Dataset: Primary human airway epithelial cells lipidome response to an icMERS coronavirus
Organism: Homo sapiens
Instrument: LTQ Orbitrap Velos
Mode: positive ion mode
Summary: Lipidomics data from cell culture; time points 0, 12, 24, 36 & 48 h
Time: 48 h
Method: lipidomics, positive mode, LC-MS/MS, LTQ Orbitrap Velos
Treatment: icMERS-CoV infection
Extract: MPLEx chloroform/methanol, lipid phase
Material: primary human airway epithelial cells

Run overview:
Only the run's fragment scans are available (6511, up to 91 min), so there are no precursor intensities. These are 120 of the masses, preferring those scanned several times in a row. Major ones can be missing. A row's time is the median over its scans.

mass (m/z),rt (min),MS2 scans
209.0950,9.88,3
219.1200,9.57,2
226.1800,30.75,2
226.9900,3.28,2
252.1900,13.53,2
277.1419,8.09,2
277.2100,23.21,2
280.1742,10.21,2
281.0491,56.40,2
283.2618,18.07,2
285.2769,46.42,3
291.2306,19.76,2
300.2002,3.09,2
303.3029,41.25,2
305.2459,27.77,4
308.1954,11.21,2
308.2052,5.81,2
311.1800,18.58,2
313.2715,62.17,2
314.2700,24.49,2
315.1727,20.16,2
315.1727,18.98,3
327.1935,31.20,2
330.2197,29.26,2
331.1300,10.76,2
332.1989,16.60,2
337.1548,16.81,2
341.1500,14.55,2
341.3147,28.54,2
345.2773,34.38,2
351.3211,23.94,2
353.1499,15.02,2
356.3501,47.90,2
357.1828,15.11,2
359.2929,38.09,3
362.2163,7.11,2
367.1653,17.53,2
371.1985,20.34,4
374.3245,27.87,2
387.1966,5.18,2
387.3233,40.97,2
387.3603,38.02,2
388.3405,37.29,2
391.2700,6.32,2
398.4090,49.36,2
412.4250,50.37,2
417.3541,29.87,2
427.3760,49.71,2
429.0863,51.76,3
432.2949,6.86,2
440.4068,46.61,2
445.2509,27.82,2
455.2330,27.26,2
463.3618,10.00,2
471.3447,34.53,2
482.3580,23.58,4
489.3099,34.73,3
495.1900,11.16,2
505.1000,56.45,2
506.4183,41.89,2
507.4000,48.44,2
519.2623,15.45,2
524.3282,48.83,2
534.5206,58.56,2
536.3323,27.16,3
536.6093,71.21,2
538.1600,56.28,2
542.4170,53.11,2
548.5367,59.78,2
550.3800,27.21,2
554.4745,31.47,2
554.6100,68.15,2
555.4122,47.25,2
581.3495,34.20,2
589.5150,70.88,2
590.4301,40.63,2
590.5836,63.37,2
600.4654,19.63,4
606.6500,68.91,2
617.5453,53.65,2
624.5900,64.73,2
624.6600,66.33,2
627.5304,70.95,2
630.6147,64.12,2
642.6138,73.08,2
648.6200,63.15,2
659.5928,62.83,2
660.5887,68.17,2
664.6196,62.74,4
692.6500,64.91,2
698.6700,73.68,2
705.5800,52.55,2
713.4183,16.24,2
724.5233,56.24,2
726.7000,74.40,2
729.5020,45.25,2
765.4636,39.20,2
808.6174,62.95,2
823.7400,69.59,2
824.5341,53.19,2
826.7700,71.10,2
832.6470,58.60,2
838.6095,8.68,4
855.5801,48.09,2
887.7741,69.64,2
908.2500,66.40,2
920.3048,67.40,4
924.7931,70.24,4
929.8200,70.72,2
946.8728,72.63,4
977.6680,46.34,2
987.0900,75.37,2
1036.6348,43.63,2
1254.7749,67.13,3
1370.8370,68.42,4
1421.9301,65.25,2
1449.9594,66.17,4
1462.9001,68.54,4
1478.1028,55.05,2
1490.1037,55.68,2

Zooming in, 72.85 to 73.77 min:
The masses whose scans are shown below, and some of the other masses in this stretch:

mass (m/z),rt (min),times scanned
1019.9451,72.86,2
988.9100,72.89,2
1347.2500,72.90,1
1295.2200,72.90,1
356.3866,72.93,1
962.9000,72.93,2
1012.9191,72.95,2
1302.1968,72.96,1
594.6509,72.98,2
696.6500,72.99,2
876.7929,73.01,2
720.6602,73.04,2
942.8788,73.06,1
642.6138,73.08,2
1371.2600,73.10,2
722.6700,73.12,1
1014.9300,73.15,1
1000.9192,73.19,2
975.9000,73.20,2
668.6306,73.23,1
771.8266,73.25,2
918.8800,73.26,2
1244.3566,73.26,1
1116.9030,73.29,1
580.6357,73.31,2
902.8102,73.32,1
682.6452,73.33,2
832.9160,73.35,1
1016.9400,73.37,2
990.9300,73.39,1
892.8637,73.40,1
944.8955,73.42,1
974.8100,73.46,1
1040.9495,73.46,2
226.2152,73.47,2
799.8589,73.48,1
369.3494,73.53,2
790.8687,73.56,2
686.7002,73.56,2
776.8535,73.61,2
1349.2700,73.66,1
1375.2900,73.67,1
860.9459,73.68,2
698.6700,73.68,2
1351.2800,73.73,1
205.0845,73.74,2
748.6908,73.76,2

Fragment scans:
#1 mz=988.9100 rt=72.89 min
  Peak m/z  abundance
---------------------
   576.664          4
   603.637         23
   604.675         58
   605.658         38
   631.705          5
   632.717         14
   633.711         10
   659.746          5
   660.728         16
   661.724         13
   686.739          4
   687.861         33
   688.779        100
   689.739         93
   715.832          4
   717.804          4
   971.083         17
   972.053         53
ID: Ion formula C63H120NO6+; adduct and structure open. What was isolated is the M+2 isotope of that ion.

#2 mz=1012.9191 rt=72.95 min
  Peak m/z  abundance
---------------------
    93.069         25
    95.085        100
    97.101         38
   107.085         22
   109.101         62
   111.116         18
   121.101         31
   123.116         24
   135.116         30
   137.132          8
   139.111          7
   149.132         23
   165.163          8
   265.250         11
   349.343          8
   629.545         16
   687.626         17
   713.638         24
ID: Lipid: TG 62:4 (C65H118O6, [M+NH4]+). Sum composition; the individual chains are not resolved.
Fragment ions:
  93.069 = C7H9+
  95.085 = C7H11+
  97.101 = C7H13+
  107.085 = C8H11+
  109.101 = C8H13+
  111.116 = C8H15+
  121.101 = C9H13+
  123.116 = C9H15+
  135.116 = C10H15+
  137.132 = C10H17+
  139.111 = C9H15O+
  149.132 = C11H17+
  165.163 = C12H21+
  265.250 = C18H33O+
  349.343 = C24H45O+
  629.545 = C41H73O4+
  687.626 = C45H83O4+
  713.638 = C47H85O4+

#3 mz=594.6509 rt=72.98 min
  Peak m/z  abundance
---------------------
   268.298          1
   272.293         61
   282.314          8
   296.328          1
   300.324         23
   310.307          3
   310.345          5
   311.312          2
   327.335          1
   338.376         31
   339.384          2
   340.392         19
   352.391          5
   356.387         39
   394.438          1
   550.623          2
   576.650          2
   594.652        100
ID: Ion formula C40H84NO+; adduct and structure open. Class: Organonitrogen compounds.
Fragment ions:
  272.293 = C17H38NO+
  282.314 = C19H40N+
  300.324 = C19H42NO+
  310.345 = C21H44N+
  338.376 = C23H48N+
  340.392 = C23H50N+
  352.391 = C24H50N+
  356.387 = C23H50NO+
  594.652 = C40H84NO+ precursor

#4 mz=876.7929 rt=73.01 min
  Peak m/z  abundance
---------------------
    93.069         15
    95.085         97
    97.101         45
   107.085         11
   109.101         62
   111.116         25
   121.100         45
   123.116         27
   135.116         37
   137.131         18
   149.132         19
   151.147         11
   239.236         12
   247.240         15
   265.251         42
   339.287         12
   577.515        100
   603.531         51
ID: triacylglycerol; TG 52:2; C55H102O6; [M+NH4]+. Sum composition; the individual chains are not resolved.
Fragment ions:
  93.069 = C7H9+
  95.085 = C7H11+
  97.101 = C7H13+
  107.085 = C8H11+
  109.101 = C8H13+
  111.116 = C8H15+
  121.100 = C9H13+
  123.116 = C9H15+
  135.116 = C10H15+
  137.131 = C10H17+
  149.132 = C11H17+
  151.147 = C11H19+
  239.236 = C16H31O+
  247.240 = C18H31+
  265.251 = C18H33O+
  339.287 = C21H39O3+
  577.515 = C37H69O4+
  603.531 = C39H71O4+

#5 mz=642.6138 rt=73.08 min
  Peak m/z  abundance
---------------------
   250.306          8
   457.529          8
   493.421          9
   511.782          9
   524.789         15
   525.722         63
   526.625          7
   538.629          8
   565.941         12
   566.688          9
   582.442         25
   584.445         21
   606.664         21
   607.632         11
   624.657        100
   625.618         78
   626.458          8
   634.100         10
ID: Best ion formula, uncertain: C43H80NO2+.

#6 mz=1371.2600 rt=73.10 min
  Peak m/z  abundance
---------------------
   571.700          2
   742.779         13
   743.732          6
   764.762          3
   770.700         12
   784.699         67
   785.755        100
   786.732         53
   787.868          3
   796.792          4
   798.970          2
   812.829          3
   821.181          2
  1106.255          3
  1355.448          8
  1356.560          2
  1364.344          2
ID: Best ion formula, uncertain: C94H164NO4+. This ion alone may not settle the call. Much of the strong signal is not assigned to this ion.

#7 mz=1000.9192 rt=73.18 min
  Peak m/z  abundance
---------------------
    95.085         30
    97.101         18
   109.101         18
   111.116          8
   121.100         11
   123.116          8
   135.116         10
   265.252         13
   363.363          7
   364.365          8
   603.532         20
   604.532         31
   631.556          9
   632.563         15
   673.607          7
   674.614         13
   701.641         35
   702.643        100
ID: Lipid: TG 61:3 (C64H118O6, [M+NH4]+).
Fragment ions:
  95.085 = C7H11+
  97.101 = C7H13+
  109.101 = C8H13+
  111.116 = C8H15+
  121.100 = C9H13+
  123.116 = C9H15+
  135.116 = C10H15+
  265.252 = C18H33O+
  603.532 = C39H71O4+
  673.607 = C44H81O4+
  674.614 = C44H82O4+•
  701.641 = C46H85O4+

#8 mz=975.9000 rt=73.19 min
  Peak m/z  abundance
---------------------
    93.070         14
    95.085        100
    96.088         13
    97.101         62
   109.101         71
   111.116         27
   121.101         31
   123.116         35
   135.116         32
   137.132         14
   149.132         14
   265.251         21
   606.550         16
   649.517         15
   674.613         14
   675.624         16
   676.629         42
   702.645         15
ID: Level 4: C61H119N2O6+.
Fragment ions:
  93.070 = C7H9+
  95.085 = C7H11+
  97.101 = C7H13+
  109.101 = C8H13+
  111.116 = C8H15+
  121.101 = C9H13+
  123.116 = C9H15+
  135.116 = C10H15+
  137.132 = C10H17+
  149.132 = C11H17+
  265.251 = C18H33O+

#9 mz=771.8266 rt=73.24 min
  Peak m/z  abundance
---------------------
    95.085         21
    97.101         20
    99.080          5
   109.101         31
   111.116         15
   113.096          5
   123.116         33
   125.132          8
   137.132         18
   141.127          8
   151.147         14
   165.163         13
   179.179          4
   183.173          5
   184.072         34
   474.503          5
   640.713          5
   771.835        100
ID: Fragments with one fitting formula: 165.163 C12H21+, 151.147 C11H19+, 141.127 C9H17O+, 137.132 C10H17+, 125.132 C9H17+, 123.116 C9H15+, 113.096 C7H13O+, 111.116 C8H15+, 109.101 C8H13+, 97.101 C7H13+, 95.085 C7H11+. No confident formula. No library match.

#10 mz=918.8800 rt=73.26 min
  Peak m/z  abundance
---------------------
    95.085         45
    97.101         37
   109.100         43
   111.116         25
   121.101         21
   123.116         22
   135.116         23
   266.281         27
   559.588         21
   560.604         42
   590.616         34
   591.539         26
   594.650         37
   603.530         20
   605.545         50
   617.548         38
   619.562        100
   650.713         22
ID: Best ion formula, uncertain: C59H116NO5+.
Fragment ions:
  95.085 = C7H11+
  97.101 = C7H13+
  109.100 = C8H13+
  111.116 = C8H15+
  121.101 = C9H13+
  123.116 = C9H15+
  135.116 = C10H15+
  266.281 = C18H36N+
  594.650 = C40H84NO+
  605.545 = C39H73O4+
  619.562 = C40H75O4+
  650.713 = C44H92NO+

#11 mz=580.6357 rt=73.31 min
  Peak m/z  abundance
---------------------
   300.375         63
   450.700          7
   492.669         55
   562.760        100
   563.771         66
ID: Reads as inorganic or metal-containing ion.

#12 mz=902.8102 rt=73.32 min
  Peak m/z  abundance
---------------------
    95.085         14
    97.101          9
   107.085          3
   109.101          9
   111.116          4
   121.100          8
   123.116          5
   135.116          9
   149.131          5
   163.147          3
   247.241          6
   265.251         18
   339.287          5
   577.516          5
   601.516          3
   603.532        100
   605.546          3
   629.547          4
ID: Lipid: TG 54:3 (C57H104O6, [M+NH4]+). Sum composition; the individual chains are not resolved.
Fragment ions:
  95.085 = C7H11+
  97.101 = C7H13+
  109.101 = C8H13+
  111.116 = C8H15+
  121.100 = C9H13+
  123.116 = C9H15+
  135.116 = C10H15+
  149.131 = C11H17+
  247.241 = C18H31+
  265.251 = C18H33O+
  339.287 = C21H39O3+
  577.516 = C37H69O4+
  603.532 = C39H71O4+
  629.547 = C41H73O4+

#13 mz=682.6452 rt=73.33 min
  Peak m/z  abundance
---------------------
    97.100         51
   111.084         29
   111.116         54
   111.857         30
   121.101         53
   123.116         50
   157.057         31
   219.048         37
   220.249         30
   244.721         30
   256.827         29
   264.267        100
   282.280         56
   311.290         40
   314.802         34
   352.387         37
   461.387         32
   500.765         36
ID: Best ion formula, uncertain: C46H84NO2+.

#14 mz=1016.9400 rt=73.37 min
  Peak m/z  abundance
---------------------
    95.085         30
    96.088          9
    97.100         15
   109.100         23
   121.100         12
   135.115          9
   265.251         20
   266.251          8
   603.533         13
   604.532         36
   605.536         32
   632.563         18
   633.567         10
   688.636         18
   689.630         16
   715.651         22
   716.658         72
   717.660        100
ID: Best ion formula, uncertain: C65H124NO6+. What was isolated is the M+2 isotope of that ion.

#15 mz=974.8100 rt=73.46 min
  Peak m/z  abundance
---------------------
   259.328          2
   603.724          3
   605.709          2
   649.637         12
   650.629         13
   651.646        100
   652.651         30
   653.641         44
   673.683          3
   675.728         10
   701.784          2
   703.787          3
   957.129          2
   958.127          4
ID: Best ion formula, uncertain: C63H108NO6+.
Fragment ions:
  650.629 = C46H82O+•
  653.641 = C42H85O4+

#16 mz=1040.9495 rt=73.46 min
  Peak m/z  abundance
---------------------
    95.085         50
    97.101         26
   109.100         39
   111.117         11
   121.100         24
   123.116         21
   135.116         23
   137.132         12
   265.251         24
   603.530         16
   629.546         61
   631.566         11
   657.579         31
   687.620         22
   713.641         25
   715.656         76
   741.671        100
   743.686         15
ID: C67H126NO6+; most likely C67H122O6 as [M+NH4]+. No structure assigned.
Fragment ions:
  95.085 = C7H11+
  97.101 = C7H13+
  109.100 = C8H13+
  111.117 = C8H15+
  121.100 = C9H13+
  123.116 = C9H15+
  135.116 = C10H15+
  137.132 = C10H17+
  265.251 = C18H33O+
  603.530 = C39H71O4+
  629.546 = C41H73O4+
  631.566 = C41H75O4+
  657.579 = C43H77O4+
  713.641 = C47H85O4+
  715.656 = C47H87O4+
  741.671 = C49H89O4+
  743.686 = C49H91O4+

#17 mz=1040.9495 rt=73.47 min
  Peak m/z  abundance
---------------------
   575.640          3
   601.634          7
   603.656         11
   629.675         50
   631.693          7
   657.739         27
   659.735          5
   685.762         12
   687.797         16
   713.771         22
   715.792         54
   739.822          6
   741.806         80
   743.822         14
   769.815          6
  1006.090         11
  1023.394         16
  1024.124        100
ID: Best ion formula, uncertain: C67H126NO6+.

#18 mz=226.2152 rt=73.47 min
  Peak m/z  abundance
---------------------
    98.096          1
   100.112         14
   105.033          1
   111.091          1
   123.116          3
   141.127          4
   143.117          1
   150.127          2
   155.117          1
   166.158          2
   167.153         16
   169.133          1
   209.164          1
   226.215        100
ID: Best ion formula, uncertain: C14H28NO+. A better scan would help confirm this.
Fragment ions:
  98.096 = C6H12N+
  100.112 = C6H14N+
  123.116 = C9H15+
  141.127 = C9H17O+ (loss of C5H11N)
  166.158 = C11H20N+ (loss of C3H8O)
  226.215 = C14H28NO+ precursor

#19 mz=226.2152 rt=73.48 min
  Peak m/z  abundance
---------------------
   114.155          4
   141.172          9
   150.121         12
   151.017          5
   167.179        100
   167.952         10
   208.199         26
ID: Best ion formula, uncertain: C14H28NO+.
Fragment ions:
  167.179 = C12H23+ (loss of C2H5NO)

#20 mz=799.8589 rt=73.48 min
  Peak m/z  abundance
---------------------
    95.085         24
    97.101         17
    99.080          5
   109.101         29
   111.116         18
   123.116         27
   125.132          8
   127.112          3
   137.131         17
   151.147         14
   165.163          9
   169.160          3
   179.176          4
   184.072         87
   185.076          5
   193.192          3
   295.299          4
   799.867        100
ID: Fragments with one fitting formula: 165.163 C12H21+, 151.147 C11H19+, 137.131 C10H17+, 125.132 C9H17+, 123.116 C9H15+, 111.116 C8H15+, 109.101 C8H13+, 97.101 C7H13+, 95.085 C7H11+. No confident formula. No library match.

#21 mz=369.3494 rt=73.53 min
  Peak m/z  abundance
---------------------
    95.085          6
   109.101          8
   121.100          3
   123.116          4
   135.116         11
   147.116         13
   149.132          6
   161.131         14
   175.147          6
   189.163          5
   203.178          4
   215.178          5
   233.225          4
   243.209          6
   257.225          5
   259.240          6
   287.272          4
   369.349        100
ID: Ion formula C27H45+; adduct and structure open. Class: Steroids and steroid derivatives.
Fragment ions:
  95.085 = C7H11+
  109.101 = C8H13+
  121.100 = C9H13+
  123.116 = C9H15+
  135.116 = C10H15+
  147.116 = C11H15+
  149.132 = C11H17+
  161.131 = C12H17+
  175.147 = C13H19+
  189.163 = C14H21+
  203.178 = C15H23+
  215.178 = C16H23+
  233.225 = C17H29+
  243.209 = C18H27+
  257.225 = C19H29+
  259.240 = C19H31+
  287.272 = C21H35+ (loss of C6H10)
  369.349 = C27H45+ precursor

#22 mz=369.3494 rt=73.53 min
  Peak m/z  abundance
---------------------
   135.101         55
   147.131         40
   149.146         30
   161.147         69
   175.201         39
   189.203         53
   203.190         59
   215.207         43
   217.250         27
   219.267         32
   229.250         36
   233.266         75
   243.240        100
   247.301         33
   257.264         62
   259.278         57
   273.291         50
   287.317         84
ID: Ion formula C27H45+; adduct and structure open. A better scan would help confirm this. Much of the strong signal is not assigned to this ion.

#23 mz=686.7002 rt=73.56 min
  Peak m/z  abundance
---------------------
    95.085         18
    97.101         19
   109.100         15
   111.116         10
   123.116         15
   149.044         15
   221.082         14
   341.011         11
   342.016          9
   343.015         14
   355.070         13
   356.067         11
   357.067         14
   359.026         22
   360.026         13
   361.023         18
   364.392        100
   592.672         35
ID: Fragments with one fitting formula: 123.116 C9H15+, 111.116 C8H15+, 109.100 C8H13+, 97.101 C7H13+, 95.085 C7H11+. No confident formula. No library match.

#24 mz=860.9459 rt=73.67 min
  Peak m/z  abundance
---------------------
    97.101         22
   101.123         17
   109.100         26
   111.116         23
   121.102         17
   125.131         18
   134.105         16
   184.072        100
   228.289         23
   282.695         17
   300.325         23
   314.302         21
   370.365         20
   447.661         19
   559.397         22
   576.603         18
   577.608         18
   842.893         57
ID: Fragments with one fitting formula: 125.131 C9H17+, 111.116 C8H15+, 109.100 C8H13+, 97.101 C7H13+. No confident formula. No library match.

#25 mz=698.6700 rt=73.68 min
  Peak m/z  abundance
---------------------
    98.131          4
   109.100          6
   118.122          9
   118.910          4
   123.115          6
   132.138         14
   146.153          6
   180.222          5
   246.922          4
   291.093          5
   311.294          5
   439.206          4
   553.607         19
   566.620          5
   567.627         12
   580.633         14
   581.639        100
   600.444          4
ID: Reads as inorganic or metal-containing ion.

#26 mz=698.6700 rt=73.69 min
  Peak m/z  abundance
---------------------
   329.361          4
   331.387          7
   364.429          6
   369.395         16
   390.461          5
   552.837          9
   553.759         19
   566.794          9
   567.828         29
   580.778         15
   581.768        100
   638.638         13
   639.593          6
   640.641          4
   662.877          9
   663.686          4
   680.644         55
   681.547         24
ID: Reads as inorganic or metal-containing ion.

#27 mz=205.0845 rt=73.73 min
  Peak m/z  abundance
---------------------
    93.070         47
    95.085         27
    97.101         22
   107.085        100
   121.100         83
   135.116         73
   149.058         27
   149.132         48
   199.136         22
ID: Ion formula C12H13O3+; adduct and structure open.
Fragment ions:
  93.070 = C7H9+
  107.085 = C8H11+ (loss of C4H2O3)
  121.100 = C9H13+ (loss of C3O3)
  149.058 = C9H9O2+ (loss of C3H4O)

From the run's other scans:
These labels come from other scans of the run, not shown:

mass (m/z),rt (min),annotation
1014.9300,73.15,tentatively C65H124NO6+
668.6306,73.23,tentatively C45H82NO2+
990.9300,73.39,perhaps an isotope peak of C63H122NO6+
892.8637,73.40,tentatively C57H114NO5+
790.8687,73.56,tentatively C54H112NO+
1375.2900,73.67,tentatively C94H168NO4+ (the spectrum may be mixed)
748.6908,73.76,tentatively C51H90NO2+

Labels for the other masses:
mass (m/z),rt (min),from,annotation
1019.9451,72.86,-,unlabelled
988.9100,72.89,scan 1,perhaps an isotope peak of C63H120NO6+
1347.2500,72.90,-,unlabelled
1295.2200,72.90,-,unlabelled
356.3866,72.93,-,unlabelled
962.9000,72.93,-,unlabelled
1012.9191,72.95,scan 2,"TG 62:4, C65H118O6 [M+NH4]+"
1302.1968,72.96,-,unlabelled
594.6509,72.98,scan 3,C40H84NO+
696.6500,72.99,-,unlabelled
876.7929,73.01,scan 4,"TG 52:2, C55H102O6 [M+NH4]+"
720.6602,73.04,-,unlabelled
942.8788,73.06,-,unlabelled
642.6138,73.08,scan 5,tentatively C43H80NO2+
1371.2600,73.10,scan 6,tentatively C94H164NO4+ (the spectrum may be mixed)
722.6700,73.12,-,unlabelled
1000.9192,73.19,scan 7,"TG 61:3, C64H118O6 [M+NH4]+"
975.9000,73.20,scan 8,C61H119N2O6+
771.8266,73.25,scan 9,unlabelled
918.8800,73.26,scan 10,tentatively C59H116NO5+
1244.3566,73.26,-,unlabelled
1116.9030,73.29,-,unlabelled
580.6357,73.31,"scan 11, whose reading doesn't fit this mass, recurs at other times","unlabelled (perhaps background, or a peak's tail)"
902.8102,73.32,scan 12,"TG 54:3, C57H104O6 [M+NH4]+"
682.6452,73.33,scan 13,tentatively C46H84NO2+
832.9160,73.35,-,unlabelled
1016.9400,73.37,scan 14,perhaps an isotope peak of C65H124NO6+
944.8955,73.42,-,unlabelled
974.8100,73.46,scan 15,tentatively C63H108NO6+
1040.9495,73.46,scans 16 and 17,probably C67H122O6 [M+NH4]+
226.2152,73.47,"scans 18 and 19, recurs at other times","tentatively C14H28NO+ (perhaps background, or a peak's tail)"
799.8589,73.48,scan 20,unlabelled
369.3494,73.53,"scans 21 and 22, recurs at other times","C27H45+ (perhaps background, or a peak's tail)"
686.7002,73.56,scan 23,unlabelled
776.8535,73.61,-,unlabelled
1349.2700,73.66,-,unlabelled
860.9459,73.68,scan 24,unlabelled
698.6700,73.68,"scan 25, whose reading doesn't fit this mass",unlabelled
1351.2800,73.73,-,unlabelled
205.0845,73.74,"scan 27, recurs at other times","C12H13O3+ (perhaps background, or a peak's tail)"